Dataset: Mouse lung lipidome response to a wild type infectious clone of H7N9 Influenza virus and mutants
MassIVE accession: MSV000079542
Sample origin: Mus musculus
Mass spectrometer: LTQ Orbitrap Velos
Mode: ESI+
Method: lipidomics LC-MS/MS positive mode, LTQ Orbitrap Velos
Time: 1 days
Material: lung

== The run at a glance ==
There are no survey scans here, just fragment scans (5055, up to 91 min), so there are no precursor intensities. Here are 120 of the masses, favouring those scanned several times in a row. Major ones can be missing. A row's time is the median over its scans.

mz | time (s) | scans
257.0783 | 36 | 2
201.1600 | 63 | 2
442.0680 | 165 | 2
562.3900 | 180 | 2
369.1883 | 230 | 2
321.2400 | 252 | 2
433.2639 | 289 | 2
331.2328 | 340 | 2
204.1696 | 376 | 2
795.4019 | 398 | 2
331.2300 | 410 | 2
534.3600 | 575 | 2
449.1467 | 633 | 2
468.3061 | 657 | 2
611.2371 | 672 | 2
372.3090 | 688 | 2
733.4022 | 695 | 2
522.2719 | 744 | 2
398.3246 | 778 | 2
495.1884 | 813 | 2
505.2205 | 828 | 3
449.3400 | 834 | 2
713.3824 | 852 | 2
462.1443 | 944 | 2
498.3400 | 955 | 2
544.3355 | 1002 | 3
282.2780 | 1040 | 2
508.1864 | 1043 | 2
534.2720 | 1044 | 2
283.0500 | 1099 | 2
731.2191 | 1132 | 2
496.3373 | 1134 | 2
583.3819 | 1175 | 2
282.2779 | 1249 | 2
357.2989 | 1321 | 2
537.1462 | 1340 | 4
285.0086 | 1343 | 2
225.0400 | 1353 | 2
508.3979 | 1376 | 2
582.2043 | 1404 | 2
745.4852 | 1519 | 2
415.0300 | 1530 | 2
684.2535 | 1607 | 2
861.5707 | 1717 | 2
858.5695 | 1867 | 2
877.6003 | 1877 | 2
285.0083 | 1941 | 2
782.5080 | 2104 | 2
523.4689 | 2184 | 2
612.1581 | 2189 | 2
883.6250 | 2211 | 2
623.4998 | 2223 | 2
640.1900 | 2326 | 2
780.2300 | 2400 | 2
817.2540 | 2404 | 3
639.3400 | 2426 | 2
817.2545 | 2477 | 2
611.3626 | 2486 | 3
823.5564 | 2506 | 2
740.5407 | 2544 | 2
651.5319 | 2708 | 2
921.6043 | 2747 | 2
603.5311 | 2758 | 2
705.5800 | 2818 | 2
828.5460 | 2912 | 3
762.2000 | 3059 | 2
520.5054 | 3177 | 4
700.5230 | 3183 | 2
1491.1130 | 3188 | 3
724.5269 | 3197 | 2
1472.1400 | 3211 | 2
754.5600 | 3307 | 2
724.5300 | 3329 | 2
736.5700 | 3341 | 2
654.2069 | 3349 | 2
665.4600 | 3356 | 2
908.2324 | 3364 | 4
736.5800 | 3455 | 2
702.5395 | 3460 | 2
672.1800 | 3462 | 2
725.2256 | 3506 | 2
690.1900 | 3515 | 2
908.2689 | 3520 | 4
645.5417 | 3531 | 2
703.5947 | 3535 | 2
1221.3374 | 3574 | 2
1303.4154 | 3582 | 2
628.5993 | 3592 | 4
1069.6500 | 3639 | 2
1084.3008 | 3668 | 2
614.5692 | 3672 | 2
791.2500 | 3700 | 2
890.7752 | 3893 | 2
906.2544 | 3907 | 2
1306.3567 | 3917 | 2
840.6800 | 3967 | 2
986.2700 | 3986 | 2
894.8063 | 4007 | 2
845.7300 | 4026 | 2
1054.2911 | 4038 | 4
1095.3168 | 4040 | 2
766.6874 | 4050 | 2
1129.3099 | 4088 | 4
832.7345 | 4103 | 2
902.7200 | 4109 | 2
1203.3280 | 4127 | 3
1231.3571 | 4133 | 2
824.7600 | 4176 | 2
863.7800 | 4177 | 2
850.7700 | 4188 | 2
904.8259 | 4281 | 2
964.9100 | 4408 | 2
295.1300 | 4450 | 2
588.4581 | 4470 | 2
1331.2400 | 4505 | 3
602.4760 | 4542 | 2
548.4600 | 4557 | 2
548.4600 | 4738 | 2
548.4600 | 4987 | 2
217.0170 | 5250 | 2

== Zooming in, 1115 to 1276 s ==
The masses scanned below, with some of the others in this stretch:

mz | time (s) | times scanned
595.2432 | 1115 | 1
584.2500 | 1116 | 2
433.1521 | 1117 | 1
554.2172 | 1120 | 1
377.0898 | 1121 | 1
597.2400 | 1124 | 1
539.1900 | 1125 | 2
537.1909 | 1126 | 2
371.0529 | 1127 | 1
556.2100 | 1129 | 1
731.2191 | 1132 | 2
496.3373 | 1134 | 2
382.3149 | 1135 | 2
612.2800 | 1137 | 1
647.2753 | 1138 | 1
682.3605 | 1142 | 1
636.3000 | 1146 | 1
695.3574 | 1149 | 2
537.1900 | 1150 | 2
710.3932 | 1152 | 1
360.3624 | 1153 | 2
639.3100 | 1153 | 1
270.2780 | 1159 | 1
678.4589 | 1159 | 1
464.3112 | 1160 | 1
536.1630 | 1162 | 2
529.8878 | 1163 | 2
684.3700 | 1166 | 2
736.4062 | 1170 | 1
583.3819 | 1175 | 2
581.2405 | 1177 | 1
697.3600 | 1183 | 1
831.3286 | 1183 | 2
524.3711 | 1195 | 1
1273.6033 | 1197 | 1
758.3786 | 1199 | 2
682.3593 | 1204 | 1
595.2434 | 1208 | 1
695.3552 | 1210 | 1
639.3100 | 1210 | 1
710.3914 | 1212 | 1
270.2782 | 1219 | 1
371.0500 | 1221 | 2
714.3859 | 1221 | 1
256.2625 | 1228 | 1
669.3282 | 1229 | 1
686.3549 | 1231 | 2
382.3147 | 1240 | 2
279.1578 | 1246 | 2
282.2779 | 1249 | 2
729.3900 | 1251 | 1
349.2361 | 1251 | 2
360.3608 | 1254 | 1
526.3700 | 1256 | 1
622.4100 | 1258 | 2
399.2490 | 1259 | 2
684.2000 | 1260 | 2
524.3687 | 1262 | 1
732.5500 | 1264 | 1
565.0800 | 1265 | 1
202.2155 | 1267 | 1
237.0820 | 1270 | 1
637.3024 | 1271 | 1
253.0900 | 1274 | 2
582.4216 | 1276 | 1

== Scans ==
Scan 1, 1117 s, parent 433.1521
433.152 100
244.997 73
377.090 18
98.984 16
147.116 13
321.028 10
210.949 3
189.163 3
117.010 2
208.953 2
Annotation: Neutral losses: C4H8 to 377.090. Small ions: 147.116 C11H15+.

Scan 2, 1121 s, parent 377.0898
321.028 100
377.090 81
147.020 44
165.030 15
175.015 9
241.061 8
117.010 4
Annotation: Probably not a sample metabolite as such: calcium adduct ion, CaC17H21O7+.

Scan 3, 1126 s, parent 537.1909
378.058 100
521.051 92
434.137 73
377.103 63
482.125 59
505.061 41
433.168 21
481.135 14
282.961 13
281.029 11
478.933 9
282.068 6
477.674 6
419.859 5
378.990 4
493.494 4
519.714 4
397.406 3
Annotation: Reads as siloxane background ion. A better scan would help confirm this.

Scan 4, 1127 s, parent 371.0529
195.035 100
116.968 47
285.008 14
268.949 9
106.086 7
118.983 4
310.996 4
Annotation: Reads as metal adduct ion.

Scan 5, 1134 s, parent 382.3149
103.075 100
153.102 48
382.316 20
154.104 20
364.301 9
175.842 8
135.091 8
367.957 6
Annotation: Formula candidates: C20H40N5O2+ 0.62. The first would be C20H39N5O2 as [M+H]+. Assuming C20H40N5O2+: peaks explained: 153.102 C8H13N2O+, 135.091 C8H11N2+, 103.075 C5H11O2+.

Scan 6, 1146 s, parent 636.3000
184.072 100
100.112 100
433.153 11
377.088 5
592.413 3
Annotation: Formula candidates: C29H50NO12S+ 0.09. Small ions: 100.112 C6H14N+.

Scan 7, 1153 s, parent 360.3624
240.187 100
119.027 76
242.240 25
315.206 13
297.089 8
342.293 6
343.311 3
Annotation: Ion formula C25H46N+; adduct and structure open. A better scan would help confirm this. Some main peaks are unassigned, so the spectrum may be mixed.

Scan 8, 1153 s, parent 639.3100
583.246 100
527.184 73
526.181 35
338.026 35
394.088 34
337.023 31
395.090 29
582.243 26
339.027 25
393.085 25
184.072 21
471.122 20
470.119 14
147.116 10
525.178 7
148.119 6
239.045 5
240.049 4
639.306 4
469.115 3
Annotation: Neutral losses: C4H8 to 583.246. Small ions: 147.116 C11H15+.

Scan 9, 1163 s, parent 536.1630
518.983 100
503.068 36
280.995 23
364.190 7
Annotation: Reads as siloxane background ion. A better scan would help confirm this.

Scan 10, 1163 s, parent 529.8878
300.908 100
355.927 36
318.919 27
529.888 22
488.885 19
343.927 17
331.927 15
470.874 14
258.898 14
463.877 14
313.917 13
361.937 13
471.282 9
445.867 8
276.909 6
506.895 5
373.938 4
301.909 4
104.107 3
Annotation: Reads as inorganic or metal-containing ion.

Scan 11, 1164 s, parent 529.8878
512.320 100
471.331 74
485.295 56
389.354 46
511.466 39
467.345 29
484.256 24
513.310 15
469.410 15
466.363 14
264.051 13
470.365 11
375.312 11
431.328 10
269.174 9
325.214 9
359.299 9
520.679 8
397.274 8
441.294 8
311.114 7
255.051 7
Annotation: Reads as inorganic or metal-containing ion. A better scan would help confirm this.

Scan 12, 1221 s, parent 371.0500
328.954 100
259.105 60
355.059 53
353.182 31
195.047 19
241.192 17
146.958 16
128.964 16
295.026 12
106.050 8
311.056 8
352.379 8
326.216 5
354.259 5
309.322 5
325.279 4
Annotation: Reads as metal adduct ion. A better scan would help confirm this.

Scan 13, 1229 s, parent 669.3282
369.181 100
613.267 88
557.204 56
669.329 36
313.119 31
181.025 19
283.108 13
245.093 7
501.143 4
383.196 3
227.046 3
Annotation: Formula candidates: C41H46N2NaO5+ 0.15. Neutral losses: C4H8 to 613.267.

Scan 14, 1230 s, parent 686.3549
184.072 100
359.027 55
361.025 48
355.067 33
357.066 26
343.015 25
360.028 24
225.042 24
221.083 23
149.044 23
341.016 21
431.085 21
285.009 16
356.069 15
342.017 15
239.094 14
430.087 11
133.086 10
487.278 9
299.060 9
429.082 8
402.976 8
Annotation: Small ions: 133.086 C6H13O3+.

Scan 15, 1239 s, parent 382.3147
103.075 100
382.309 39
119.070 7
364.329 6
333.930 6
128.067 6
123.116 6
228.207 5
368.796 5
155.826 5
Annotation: Small ions: 123.116 C9H15+, 119.070 C5H11O3+, 103.075 C5H11O2+.

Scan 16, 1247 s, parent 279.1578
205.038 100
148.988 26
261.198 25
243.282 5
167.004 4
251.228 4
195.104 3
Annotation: Ion formula C16H23O4+; adduct and structure open. A better scan would help confirm this. Some main peaks are unassigned, so the spectrum may be mixed.

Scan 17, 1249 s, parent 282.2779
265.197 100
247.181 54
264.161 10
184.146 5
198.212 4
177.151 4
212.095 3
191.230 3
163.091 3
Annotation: Ion formula C18H36NO+; adduct and structure open. A better scan would help confirm this. Some main peaks are unassigned, so the spectrum may be mixed.

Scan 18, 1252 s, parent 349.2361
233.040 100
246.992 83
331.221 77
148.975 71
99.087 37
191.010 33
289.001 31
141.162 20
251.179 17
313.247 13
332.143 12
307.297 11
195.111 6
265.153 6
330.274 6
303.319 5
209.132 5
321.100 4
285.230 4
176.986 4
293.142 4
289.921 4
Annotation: Ion formula probably C21H33O4+. Some main peaks are unassigned, so the spectrum may be mixed.

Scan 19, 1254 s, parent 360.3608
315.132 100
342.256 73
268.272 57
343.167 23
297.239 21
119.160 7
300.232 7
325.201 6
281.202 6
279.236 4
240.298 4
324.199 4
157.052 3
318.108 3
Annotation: Ion formula C25H46N+; adduct and structure open. A better scan would help confirm this. Some main peaks are unassigned, so the spectrum may be mixed.

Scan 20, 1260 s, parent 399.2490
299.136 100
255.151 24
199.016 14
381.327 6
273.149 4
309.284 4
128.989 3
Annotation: Ion formula C18H40O7P+; adduct and structure open. A better scan would help confirm this. Some main peaks are unassigned, so the spectrum may be mixed.

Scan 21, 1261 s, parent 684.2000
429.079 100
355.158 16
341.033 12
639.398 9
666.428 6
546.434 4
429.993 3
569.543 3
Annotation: Reads as siloxane background ion. A better scan would help confirm this.

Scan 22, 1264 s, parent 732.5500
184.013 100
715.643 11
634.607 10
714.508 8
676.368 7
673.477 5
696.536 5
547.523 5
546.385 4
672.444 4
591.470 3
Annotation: Ion formula probably C40H79NO8P+. Class: Glycerophospholipids.
Assigned peaks: 673.477 C37H70O8P+ (C3H9N lost)

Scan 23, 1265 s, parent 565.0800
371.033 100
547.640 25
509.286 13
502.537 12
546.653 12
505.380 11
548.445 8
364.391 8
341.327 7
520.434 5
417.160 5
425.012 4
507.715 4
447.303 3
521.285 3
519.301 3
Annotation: Ion formula probably C16H27N2O16P2+. A better scan would help confirm this.
Chance of each structure for C16H26N2O16P2 [M+H]+: dTDP-D-glucose, Cc1cn(C2CC(O)C(COP(=O)(O)OP(=O)(O)OC3OC(CO)C(O)C(O)C3O)O2)c(=O)[nH]c1=O: 21%; other: 79%

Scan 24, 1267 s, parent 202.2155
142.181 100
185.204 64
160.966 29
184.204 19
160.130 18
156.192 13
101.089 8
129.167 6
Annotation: Ion formula probably C12H28NO+. Some main peaks are unassigned, so the spectrum may be mixed.

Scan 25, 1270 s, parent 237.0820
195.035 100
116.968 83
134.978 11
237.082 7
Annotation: Reads as inorganic or metal-containing ion.

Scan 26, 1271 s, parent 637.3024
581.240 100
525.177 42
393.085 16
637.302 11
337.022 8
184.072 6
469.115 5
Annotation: Formula candidates: C29H49O15+ 0.84. The first would be C29H48O15 as [M+H]+. Assuming C29H49O15+: assigned ions: 581.240 C25H41O15+, 525.177 C21H33O15+, 469.115 C17H25O15+, 393.085 C11H21O15+. Neutral losses: C4H8 to 581.240.

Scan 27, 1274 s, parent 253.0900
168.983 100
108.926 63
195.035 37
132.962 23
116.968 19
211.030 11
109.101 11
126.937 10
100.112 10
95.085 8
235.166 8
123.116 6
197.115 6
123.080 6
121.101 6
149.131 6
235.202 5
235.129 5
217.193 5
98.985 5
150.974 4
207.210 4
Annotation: Small ions: 149.131 C11H17+, 123.116 C9H15+, 123.080 C8H11O+, 121.101 C9H13+, 109.101 C8H13+, 95.085 C7H11+.

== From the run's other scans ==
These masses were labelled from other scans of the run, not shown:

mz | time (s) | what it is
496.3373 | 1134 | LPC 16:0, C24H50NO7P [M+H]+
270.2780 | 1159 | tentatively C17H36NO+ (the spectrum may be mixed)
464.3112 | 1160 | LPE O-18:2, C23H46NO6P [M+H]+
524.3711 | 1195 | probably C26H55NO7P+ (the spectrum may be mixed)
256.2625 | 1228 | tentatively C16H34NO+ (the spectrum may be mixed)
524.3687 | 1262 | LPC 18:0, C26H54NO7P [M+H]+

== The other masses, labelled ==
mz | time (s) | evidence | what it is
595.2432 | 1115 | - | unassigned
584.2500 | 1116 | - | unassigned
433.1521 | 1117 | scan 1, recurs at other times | unassigned (perhaps background, or a peak's tail)
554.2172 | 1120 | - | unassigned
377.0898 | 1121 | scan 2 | probably a calcium adduct ion
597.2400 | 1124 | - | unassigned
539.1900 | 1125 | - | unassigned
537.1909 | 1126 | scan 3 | probably a siloxane background ion
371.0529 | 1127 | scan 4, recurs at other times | probably a metal adduct ion (perhaps background, or a peak's tail)
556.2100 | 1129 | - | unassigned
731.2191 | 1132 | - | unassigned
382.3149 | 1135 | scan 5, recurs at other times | unassigned (perhaps background, or a peak's tail)
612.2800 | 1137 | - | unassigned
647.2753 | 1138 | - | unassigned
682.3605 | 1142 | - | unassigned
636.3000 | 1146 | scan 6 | unassigned
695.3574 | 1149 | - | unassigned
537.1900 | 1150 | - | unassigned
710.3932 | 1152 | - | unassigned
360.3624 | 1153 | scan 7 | probably C25H46N+ (the spectrum may be mixed)
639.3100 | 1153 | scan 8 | unassigned
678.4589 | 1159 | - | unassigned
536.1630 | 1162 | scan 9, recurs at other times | probably a siloxane background ion (perhaps background, or a peak's tail)
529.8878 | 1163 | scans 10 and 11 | probably an inorganic or metal-containing ion
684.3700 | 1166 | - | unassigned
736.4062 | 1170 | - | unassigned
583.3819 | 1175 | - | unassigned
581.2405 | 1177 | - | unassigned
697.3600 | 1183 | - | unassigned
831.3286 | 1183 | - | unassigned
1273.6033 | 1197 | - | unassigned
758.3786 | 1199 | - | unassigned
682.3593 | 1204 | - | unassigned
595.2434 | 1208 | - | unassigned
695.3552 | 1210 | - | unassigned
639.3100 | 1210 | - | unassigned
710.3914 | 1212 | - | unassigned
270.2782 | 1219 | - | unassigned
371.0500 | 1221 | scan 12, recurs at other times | probably a metal adduct ion (perhaps background, or a peak's tail)
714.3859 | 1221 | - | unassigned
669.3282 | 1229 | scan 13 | unassigned
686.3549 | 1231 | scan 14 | unassigned
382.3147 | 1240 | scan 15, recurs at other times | unassigned (perhaps background, or a peak's tail)
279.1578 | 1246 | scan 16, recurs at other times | probably C16H23O4+ (the spectrum may be mixed) (perhaps background, or a peak's tail)
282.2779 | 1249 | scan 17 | probably C18H36NO+ (the spectrum may be mixed)
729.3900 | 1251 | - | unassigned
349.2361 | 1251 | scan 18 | tentatively C21H33O4+ (the spectrum may be mixed)
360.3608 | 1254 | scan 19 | probably C25H46N+ (the spectrum may be mixed)
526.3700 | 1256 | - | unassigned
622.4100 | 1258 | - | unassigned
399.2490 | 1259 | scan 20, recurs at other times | probably C18H40O7P+ (the spectrum may be mixed) (perhaps background, or a peak's tail)
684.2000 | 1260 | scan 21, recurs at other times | probably a siloxane background ion (perhaps background, or a peak's tail)
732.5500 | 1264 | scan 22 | tentatively C40H79NO8P+
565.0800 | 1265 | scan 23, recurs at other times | tentatively C16H27N2O16P2+ (perhaps background, or a peak's tail)
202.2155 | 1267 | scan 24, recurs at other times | tentatively C12H28NO+ (the spectrum may be mixed) (perhaps background, or a peak's tail)
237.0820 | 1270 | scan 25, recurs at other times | probably an inorganic or metal-containing ion (perhaps background, or a peak's tail)
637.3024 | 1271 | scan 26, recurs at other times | unassigned (perhaps background, or a peak's tail)
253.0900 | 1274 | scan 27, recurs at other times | unassigned (perhaps background, or a peak's tail)
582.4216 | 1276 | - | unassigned